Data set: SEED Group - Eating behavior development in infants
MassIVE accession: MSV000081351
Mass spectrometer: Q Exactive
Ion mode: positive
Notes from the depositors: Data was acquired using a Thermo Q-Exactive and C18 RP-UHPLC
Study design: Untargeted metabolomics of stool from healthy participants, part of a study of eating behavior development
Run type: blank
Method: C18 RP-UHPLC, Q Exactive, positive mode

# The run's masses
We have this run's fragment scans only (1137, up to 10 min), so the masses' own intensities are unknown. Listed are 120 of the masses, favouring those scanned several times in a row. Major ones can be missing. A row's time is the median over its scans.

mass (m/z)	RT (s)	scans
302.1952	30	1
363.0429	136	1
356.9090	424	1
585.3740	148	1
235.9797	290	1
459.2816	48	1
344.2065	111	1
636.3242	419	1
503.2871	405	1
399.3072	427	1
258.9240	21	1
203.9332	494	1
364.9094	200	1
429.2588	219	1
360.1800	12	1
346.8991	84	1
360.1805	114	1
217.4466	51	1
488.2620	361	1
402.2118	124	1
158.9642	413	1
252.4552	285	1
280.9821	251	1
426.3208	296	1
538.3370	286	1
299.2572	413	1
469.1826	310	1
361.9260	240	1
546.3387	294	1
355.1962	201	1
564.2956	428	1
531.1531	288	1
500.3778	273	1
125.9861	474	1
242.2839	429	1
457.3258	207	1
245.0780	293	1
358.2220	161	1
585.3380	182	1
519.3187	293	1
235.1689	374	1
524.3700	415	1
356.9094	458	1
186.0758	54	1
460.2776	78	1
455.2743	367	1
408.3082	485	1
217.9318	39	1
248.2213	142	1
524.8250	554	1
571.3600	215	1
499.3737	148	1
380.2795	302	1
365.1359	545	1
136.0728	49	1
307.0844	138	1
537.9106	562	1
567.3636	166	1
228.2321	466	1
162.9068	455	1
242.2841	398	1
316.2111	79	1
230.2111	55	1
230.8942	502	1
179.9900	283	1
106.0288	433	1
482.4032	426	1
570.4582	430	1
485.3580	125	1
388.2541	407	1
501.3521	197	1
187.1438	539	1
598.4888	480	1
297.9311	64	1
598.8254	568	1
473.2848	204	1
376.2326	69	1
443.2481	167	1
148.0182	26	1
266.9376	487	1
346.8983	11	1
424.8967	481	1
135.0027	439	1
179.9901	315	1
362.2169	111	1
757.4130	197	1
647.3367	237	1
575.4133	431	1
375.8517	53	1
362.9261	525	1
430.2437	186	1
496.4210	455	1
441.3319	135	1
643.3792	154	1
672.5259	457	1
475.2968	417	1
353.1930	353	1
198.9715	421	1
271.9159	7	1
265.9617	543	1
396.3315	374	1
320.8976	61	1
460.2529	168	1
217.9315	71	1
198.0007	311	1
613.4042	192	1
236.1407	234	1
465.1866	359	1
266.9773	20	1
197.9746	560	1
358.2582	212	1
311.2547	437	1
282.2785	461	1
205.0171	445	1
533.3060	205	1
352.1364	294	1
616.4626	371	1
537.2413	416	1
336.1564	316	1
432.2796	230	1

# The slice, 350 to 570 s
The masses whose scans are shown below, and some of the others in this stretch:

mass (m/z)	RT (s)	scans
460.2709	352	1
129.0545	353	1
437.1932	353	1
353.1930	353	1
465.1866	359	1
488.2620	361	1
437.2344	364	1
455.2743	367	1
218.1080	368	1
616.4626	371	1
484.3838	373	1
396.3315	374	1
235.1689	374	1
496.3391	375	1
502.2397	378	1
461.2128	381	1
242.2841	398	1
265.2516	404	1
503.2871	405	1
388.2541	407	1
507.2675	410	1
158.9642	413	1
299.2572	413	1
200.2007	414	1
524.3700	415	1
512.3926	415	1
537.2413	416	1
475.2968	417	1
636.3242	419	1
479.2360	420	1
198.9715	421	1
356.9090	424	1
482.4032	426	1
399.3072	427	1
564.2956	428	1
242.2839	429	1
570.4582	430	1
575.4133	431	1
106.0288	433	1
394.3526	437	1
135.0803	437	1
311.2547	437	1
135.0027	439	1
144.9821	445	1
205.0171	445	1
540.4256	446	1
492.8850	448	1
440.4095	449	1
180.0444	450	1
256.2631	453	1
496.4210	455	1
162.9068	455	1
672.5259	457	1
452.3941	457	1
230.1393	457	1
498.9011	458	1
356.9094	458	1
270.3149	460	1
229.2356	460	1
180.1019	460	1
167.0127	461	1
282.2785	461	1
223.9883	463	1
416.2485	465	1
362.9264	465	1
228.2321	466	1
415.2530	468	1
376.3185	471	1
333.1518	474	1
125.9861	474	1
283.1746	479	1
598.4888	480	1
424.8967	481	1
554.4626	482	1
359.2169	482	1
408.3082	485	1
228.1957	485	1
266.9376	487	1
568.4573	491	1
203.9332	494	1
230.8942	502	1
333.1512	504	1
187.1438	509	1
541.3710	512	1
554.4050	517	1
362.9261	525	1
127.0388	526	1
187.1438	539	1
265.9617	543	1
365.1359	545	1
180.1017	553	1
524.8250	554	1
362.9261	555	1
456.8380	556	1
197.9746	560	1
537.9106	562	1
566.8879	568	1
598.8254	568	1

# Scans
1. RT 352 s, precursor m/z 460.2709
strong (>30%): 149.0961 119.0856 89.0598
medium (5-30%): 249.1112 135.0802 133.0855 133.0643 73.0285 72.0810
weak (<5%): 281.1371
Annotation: By mass alone: 149.0961 C10H13O+, 135.0802 C9H11O+, 133.0855 C6H13O3+, 133.0643 C9H9O+, 119.0856 C9H11+, 89.0598 C4H9O2+, 73.0285 C3H5O2+, 72.0810 C4H10N+. Possible markers: 133.0855 (polyethylene glycol unit), 89.0598 (polyethylene glycol unit).

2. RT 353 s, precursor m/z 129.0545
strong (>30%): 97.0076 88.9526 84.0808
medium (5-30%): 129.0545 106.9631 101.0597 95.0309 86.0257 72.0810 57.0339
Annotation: Losses from the precursor: CO to 101.0597. By mass alone: 101.0597 C5H9O2+, 57.0339 C3H5O+.

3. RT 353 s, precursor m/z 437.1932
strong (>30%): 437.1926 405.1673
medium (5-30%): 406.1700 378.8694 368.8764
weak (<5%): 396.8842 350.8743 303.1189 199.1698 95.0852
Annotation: Likely formula C24H30O6 ([M+Na]+, ion C24H30NaO6+). (p = 0.87).
Peak assignments:
437.1926 = C24H30NaO6+ precursor
405.1673 = C23H26NaO5+ loss of CH4O
Candidates for C24H30O6 [M+Na]+, with the chance of each:
0.10 COC(=O)c1cc(OC)c2cc(O)c3c(c2c1O)C(C)C1C(C(C)C)CCC1(C)O3
0.90 none of these

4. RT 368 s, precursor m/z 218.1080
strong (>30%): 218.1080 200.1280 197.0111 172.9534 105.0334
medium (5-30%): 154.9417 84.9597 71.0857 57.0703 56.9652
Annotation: No confident match or formula.

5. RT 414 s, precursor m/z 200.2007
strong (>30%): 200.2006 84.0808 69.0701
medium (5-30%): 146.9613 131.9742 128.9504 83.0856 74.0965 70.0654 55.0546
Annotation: Likely formula C12H25NO ([M+H]+, ion C12H26NO+). (p = 0.90).
Peak assignments:
200.2006 = C12H26NO+ precursor
84.0808 = C5H10N+
83.0856 = C6H11+
74.0965 = C4H12N+
70.0654 = C4H8N+
69.0701 = C5H9+
55.0546 = C4H7+

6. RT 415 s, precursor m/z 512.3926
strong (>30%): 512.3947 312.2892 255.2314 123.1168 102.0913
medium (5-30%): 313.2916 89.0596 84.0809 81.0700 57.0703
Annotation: Likely formula C29H53NO6 ([M+H]+, ion C29H54NO6+). (p = 0.76).
Peak assignments:
512.3947 = C29H54NO6+ precursor
312.2892 = C19H38NO2+
255.2314 = C16H31O2+
123.1168 = C9H15+
102.0913 = C5H12NO+
84.0809 = C5H10N+
81.0700 = C6H9+
57.0703 = C4H9+
Candidates for C29H53NO6 [M+H]+, with the chance of each:
0.17 CCCCCCCCCCCCCC(=O)OCCN1C(C)(C)CC(OC(=O)CCC(=O)O)CC1(C)C (in silico)
0.83 none of these

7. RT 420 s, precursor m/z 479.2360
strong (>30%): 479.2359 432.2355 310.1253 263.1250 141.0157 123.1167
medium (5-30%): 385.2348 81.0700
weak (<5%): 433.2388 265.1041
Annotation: Likely formula C22H36N2O8 ([M+Na]+, ion C22H36N2NaO8+). (p = 0.93). Likely class: Prenol lipids.
Peak assignments:
479.2359 = C22H36N2NaO8+ precursor
310.1253 = C13H21NNaO6+
265.1041 = C12H18NaO5+
263.1250 = C13H20NaO4+
141.0157 = C4H6NaO4+
123.1167 = C9H15+
81.0700 = C6H9+

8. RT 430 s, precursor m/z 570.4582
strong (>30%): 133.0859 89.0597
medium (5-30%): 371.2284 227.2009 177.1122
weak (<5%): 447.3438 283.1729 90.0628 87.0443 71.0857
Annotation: Likely formula C29H60O9 ([M+NH4]+, ion C29H64NO9+). (p = 0.95).
Peak assignments:
227.2009 = C14H27O2+
177.1122 = C8H17O4+
133.0859 = C6H13O3+
89.0597 = C4H9O2+
Candidates for C29H60O9 [M+NH4]+, with the chance of each:
0.26 CCCCCCCCCCCC(C)OCCOCCOCCOCCOCCOCCOCCOCCO
0.14 CCCCCCCCCCCCCOCCOCCOCCOCCOCCOCCOCCOCCO
0.04 CCCCCCCCCCC(CC)OCCOCCOCCOCCOCCOCCOCCOCCO (in silico)
0.03 CCCCCCC(CCCCCC)OCCOCCOCCOCCOCCOCCOCCOCCO (in silico)
0.53 none of these

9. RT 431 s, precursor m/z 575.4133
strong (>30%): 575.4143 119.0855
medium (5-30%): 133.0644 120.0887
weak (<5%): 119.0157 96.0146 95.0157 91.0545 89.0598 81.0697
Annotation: Elutes with scan 8, and together they fit one molecule, C29H60O9, as [M+NH4]+ there and [M+Na]+ here. The ion is then C29H60NaO9+.
Peak assignments:
575.4143 = C29H60NaO9+ precursor
133.0644 = C9H9O+
119.0855 = C9H11+

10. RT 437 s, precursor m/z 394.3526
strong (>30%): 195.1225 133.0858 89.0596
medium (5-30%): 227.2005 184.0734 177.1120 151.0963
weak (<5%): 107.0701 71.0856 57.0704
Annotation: Likely formula C21H44O5 ([M+NH4]+, ion C21H48NO5+). (p = 0.98). Likely class: Organooxygen compounds.
Peak assignments:
195.1225 = C8H19O5+
151.0963 = C6H15O4+
107.0701 = C4H11O3+
71.0856 = C5H11+
Candidates for C21H44O5 [M+NH4]+, with the chance of each:
0.12 2-[2-[2-(2-tridecoxyethoxy)ethoxy]ethoxy]ethanol, CCCCCCCCCCCCCOCCOCCOCCOCCO
0.06 2-[2-[2-(2-tridecan-7-yloxyethoxy)ethoxy]ethoxy]ethanol, CCCCCCC(CCCCCC)OCCOCCOCCOCCO
0.04 CCCCCCCCCCCC(C)OCCOCCOCCOCCO (in silico)
0.78 none of these

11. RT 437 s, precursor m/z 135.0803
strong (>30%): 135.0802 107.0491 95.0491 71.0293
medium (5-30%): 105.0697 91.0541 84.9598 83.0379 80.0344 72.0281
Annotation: Composition C9H11O+; not identified further.

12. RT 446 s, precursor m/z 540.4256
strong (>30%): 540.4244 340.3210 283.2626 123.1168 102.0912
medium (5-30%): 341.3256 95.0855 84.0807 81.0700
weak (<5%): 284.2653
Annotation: Likely formula C31H57NO6 ([M+H]+, ion C31H58NO6+). (p = 0.96). Likely class: Fatty Acyls.
Peak assignments:
540.4244 = C31H58NO6+ precursor
340.3210 = C21H42NO2+
283.2626 = C18H35O2+
123.1168 = C9H15+
102.0912 = C5H12NO+
95.0855 = C7H11+
84.0807 = C5H10N+
81.0700 = C6H9+
Candidates for C31H57NO6 [M+H]+, with the chance of each:
0.23 CCCCCCCCCCCCCCCC(=O)OCCN1C(C)(C)CC(OC(=O)CCC(=O)O)CC1(C)C (in silico)
0.77 none of these

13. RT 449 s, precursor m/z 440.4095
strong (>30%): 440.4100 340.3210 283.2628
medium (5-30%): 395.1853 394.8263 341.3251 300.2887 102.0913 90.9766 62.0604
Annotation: Likely formula C27H53NO3 ([M+H]+, ion C27H54NO3+). (p = 0.96). Likely class: Fatty Acyls.
Peak assignments:
440.4100 = C27H54NO3+ precursor
340.3210 = C21H42NO2+
300.2887 = C18H38NO2+
283.2628 = C18H35O2+
102.0913 = C5H12NO+
62.0604 = C2H8NO+
Candidates for C27H53NO3 [M+H]+, with the chance of each:
0.20 CCCCCCCCCCCCCCCC(=O)OCCN1C(C)(C)CC(O)CC1(C)C (in silico)
0.80 none of these

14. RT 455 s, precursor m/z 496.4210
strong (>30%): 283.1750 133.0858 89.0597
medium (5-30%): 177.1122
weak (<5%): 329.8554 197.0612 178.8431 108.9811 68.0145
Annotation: Likely formula C26H54O7 ([M+NH4]+, ion C26H58NO7+). (p = 0.91). Likely class: Organooxygen compounds.
Peak assignments:
283.1750 = C12H27O7+

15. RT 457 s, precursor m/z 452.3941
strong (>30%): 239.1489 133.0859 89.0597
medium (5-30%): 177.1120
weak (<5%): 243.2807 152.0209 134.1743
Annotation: [M+NH4]+ of C24H50O6; probably CCCCCCCCCCCCCCOCCOCCOCCOCCOCCO or a near isomer. (p = 0.74). Likely class: Organooxygen compounds.
Peak assignments:
239.1489 = C10H23O6+

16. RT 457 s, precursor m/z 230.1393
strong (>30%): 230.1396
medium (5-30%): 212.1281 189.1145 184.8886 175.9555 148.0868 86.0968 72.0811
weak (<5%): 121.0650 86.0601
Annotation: Tentative composition C11H20NO4+.

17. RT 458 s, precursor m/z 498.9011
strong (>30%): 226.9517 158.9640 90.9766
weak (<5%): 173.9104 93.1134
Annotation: Reads as salt cluster ion. (p = 0.96)

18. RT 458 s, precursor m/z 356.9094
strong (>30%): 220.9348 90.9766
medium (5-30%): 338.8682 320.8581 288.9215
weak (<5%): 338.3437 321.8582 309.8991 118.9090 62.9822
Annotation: Reads as inorganic or metal-containing ion. (p = 0.80)

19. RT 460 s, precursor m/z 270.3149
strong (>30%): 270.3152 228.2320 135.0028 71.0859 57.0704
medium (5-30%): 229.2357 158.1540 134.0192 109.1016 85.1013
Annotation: Tentative composition C18H40N+.

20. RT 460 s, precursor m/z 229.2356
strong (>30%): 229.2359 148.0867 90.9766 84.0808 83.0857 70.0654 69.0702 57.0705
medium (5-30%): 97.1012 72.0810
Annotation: Tentative composition C14H30NO+. What was isolated is the M+1 isotope of that ion. (p = 0.56)

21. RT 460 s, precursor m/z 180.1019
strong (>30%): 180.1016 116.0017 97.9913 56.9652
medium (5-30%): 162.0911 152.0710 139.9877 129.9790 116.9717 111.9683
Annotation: Likely formula C10H13NO2 ([M+H]+, ion C10H14NO2+). Some main peaks are unassigned, so the spectrum may be mixed.

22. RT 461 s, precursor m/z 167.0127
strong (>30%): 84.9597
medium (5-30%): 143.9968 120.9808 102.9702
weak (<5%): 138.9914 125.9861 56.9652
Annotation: Reads as inorganic or metal-containing ion. (p = 0.80)

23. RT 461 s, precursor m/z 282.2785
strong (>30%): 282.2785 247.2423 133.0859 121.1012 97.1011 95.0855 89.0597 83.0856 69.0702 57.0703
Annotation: Composition C18H36NO+; not identified further. (p = 1.00). Likely class: Fatty Acyls.
Peak assignments:
282.2785 = C18H36NO+ precursor
247.2423 = C18H31+ loss of H2O + NH3
121.1012 = C9H13+
97.1011 = C7H13+
95.0855 = C7H11+
83.0856 = C6H11+
69.0702 = C5H9+
57.0703 = C4H9+

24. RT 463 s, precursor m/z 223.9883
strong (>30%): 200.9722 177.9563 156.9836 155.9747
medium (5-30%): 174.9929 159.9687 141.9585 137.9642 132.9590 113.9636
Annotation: Reads as inorganic or metal-containing ion. (p = 0.80)

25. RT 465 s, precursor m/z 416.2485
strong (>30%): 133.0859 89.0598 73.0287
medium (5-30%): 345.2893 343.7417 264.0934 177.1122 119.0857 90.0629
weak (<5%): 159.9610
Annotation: Likely formula C17H34O10 ([M+NH4]+, ion C17H38NO10+). (p = 0.88). Likely class: Carboxylic acids and derivatives.
Peak assignments:
177.1122 = C8H17O4+
133.0859 = C6H13O3+
119.0857 = C9H11+
89.0598 = C4H9O2+
73.0287 = C3H5O2+
Candidates for C17H34O10 [M+NH4]+, with the chance of each:
0.21 O=COCCOCCOCCOCCOCCOCCOCCOCCO (in silico)
0.79 none of these

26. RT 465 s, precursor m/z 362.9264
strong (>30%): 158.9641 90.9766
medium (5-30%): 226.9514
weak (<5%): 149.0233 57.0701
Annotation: Reads as salt cluster ion. (p = 0.94)

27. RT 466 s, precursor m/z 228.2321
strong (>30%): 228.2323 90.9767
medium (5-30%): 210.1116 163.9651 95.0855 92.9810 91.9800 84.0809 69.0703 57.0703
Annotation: Composition C14H30NO+; not identified further. This scan alone may not settle the call.

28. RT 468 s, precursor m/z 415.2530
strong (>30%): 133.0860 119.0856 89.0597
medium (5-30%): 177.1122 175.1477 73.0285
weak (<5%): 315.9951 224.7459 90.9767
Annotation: [M+H]+ of C18H38O10, probably Nonaethylene glycol, OCCOCCOCCOCCOCCOCCOCCOCCOCCO. (p = 0.88).
Peak assignments:
177.1122 = C8H17O4+ from *CCOCCOCCOCCO
175.1477 = C13H19+
133.0860 = C6H13O3+ from *CCOCCOCCO
119.0856 = C9H11+
89.0597 = C4H9O2+ from *CCOCCO
73.0285 = C3H5O2+
Candidates for C18H38O10 [M+H]+, with the chance of each:
0.88 Nonaethylene glycol, OCCOCCOCCOCCOCCOCCOCCOCCOCCO
0.12 none of these

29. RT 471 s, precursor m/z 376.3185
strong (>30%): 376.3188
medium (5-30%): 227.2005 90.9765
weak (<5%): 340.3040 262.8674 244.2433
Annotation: Composition C22H43NNaO2+; not identified further. This ion alone may not settle the call.

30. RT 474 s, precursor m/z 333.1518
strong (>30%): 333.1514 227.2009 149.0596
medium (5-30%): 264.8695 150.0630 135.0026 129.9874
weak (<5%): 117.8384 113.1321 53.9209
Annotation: Tentative composition C18H22NO5+. What was isolated is the M+1 isotope of that ion.

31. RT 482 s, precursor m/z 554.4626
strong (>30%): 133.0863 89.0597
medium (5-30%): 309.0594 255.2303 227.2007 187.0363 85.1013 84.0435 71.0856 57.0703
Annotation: [M+NH4]+ of C29H60O8; a weak lead is CCCCCCCCCCCCCCCOCCOCCOCCOCCOCCOCCOCCO or something close to it. (p = 0.61). Likely class: Organooxygen compounds.
Peak assignments:
227.2007 = C14H27O2+
85.1013 = C6H13+
71.0856 = C5H11+
57.0703 = C4H9+

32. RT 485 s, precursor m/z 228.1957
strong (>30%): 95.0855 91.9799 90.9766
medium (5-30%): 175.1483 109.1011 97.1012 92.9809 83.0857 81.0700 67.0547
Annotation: Tentative composition C13H26NO2+.

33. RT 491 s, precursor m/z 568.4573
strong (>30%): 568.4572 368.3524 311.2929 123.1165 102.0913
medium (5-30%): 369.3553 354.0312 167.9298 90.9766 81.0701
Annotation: Likely formula C33H61NO6 ([M+H]+, ion C33H62NO6+). (p = 0.95). Likely class: Fatty Acyls.
Peak assignments:
568.4572 = C33H62NO6+ precursor
368.3524 = C23H46NO2+
123.1165 = C9H15+
102.0913 = C5H12NO+
81.0701 = C6H9+
Candidates for C33H61NO6 [M+H]+, with the chance of each:
0.22 CCCCCCCCCCCCCCCCCC(=O)OCCN1C(C)(C)CC(OC(=O)CCC(=O)O)CC1(C)C (in silico)
0.78 none of these

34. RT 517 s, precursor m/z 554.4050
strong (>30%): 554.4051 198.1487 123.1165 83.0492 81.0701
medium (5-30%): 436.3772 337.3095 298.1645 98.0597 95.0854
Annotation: Likely formula C31H55NO7 ([M+H]+, ion C31H56NO7+). (p = 0.94).
Peak assignments:
554.4051 = C31H56NO7+ precursor
436.3772 = C27H50NO3+
337.3095 = C22H41O2+
298.1645 = C15H24NO5+
198.1487 = C11H20NO2+
123.1165 = C9H15+
98.0597 = C5H8NO+
95.0854 = C7H11+
83.0492 = C5H7O+
81.0701 = C6H9+

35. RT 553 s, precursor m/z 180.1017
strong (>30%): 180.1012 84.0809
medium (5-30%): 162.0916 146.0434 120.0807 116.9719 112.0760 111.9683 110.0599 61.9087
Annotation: Likely formula C10H13NO2 ([M+H]+, ion C10H14NO2+). (p = 0.94).
Peak assignments:
180.1012 = C10H14NO2+ precursor
162.0916 = C10H12NO+ loss of H2O
120.0807 = C8H10N+ loss of C2H4O2
112.0760 = C6H10NO+ loss of C4H4O
110.0599 = C6H8NO+ loss of C4H6O
84.0809 = C5H10N+ loss of C5H4O2
Candidates for C10H13NO2 [M+H]+, with the chance of each:
0.14 O=C1CCN2C(=O)C3CCC3C2C1
0.08 Maltoxazine, O=C1CCC2=C1N1CCCC1OC2
0.08 1-pent-4-ynylpiperidine-2,6-dione, C#CCCCN1C(=O)CCCC1=O
0.70 none of these

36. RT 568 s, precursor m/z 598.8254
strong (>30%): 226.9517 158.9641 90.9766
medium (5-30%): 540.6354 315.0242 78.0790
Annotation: Reads as inorganic or metal-containing ion. (p = 0.80)

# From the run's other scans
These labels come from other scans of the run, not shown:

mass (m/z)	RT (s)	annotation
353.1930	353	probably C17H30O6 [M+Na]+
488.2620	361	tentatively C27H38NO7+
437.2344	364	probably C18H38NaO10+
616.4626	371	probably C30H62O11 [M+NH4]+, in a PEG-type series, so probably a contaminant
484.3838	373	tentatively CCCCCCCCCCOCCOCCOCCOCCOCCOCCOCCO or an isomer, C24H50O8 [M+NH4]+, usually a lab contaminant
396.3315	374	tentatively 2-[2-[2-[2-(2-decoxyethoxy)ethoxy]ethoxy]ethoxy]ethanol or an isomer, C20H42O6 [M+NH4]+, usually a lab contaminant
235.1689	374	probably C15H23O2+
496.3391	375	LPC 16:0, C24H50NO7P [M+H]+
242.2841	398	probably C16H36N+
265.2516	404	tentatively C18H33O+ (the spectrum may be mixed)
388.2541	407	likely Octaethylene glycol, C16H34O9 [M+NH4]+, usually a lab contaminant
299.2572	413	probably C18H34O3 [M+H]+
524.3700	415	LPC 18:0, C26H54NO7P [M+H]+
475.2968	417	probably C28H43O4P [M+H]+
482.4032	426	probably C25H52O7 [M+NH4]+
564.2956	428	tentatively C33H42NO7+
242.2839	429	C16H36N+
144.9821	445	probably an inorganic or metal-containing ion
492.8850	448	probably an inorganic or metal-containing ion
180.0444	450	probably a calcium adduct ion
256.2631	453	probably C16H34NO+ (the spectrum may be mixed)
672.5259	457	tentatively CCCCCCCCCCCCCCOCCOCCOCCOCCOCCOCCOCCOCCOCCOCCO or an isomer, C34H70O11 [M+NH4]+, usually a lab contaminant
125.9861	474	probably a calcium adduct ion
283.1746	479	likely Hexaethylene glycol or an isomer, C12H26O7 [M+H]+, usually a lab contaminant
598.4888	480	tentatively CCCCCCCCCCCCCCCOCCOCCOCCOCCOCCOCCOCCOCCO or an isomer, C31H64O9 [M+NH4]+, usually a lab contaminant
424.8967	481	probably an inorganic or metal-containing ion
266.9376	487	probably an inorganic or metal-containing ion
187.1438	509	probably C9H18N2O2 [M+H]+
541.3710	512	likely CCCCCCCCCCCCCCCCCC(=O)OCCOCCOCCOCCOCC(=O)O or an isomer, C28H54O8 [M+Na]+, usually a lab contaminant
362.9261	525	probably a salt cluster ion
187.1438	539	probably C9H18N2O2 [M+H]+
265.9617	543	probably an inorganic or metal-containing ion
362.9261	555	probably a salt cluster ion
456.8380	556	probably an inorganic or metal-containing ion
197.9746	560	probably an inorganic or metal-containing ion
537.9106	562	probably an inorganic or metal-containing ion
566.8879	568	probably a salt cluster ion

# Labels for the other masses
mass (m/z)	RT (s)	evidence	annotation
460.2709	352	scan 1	unassigned
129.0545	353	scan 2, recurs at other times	unassigned (perhaps background, or a peak's tail)
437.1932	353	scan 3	probably C24H30O6 [M+Na]+
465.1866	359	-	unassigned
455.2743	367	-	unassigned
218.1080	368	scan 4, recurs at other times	unassigned (perhaps background, or a peak's tail)
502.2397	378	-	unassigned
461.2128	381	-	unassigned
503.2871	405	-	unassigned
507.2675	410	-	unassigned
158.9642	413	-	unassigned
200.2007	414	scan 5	probably C12H25NO [M+H]+
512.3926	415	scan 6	probably C29H53NO6 [M+H]+
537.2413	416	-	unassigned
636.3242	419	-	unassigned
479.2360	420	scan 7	probably C22H36N2O8 [M+Na]+
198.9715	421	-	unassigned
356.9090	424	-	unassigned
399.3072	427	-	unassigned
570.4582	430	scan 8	probably C29H60O9 [M+NH4]+
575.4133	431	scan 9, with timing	probably [M+Na]+ of the molecule that gives 570.4582 (C29H60O9)
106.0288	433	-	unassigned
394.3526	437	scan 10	probably C21H44O5 [M+NH4]+
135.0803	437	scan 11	probably C9H11O+
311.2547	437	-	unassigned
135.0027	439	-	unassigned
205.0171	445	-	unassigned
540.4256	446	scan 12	probably C31H57NO6 [M+H]+
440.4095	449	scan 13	probably C27H53NO3 [M+H]+
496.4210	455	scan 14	probably C26H54O7 [M+NH4]+
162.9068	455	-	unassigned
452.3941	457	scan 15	likely CCCCCCCCCCCCCCOCCOCCOCCOCCOCCO or an isomer, C24H50O6 [M+NH4]+, usually a lab contaminant
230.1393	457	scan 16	tentatively C11H20NO4+
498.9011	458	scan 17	probably a salt cluster ion
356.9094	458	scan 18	probably an inorganic or metal-containing ion
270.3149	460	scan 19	tentatively C18H40N+
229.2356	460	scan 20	perhaps an isotope peak of C14H30NO+
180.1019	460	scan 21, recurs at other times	probably C10H13NO2 [M+H]+ (the spectrum may be mixed) (perhaps background, or a peak's tail)
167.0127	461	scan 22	probably an inorganic or metal-containing ion
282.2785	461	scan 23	C18H36NO+
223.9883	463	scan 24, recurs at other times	probably an inorganic or metal-containing ion (perhaps background, or a peak's tail)
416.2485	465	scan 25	probably C17H34O10 [M+NH4]+
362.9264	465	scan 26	probably a salt cluster ion
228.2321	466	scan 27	probably C14H30NO+
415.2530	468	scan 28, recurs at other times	likely Nonaethylene glycol, C18H38O10 [M+H]+, usually a lab contaminant (perhaps background, or a peak's tail)
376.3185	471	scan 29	probably C22H43NNaO2+
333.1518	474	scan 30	perhaps an isotope peak of C18H22NO5+
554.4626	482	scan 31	tentatively CCCCCCCCCCCCCCCOCCOCCOCCOCCOCCOCCOCCO or an isomer, C29H60O8 [M+NH4]+, usually a lab contaminant
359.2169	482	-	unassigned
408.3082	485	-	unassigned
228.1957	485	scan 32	tentatively C13H26NO2+
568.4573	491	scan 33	probably C33H61NO6 [M+H]+
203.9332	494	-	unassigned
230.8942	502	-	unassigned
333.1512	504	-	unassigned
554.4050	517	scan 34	probably C31H55NO7 [M+H]+
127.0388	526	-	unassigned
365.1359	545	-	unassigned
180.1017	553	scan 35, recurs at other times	probably C10H13NO2 [M+H]+ (perhaps background, or a peak's tail)
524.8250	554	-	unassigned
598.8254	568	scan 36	probably an inorganic or metal-containing ion

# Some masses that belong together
- At 430 s, 2 masses probably come from one molecule, C29H60O9: 570.4582 [M+NH4]+ and 575.4133 [M+Na]+.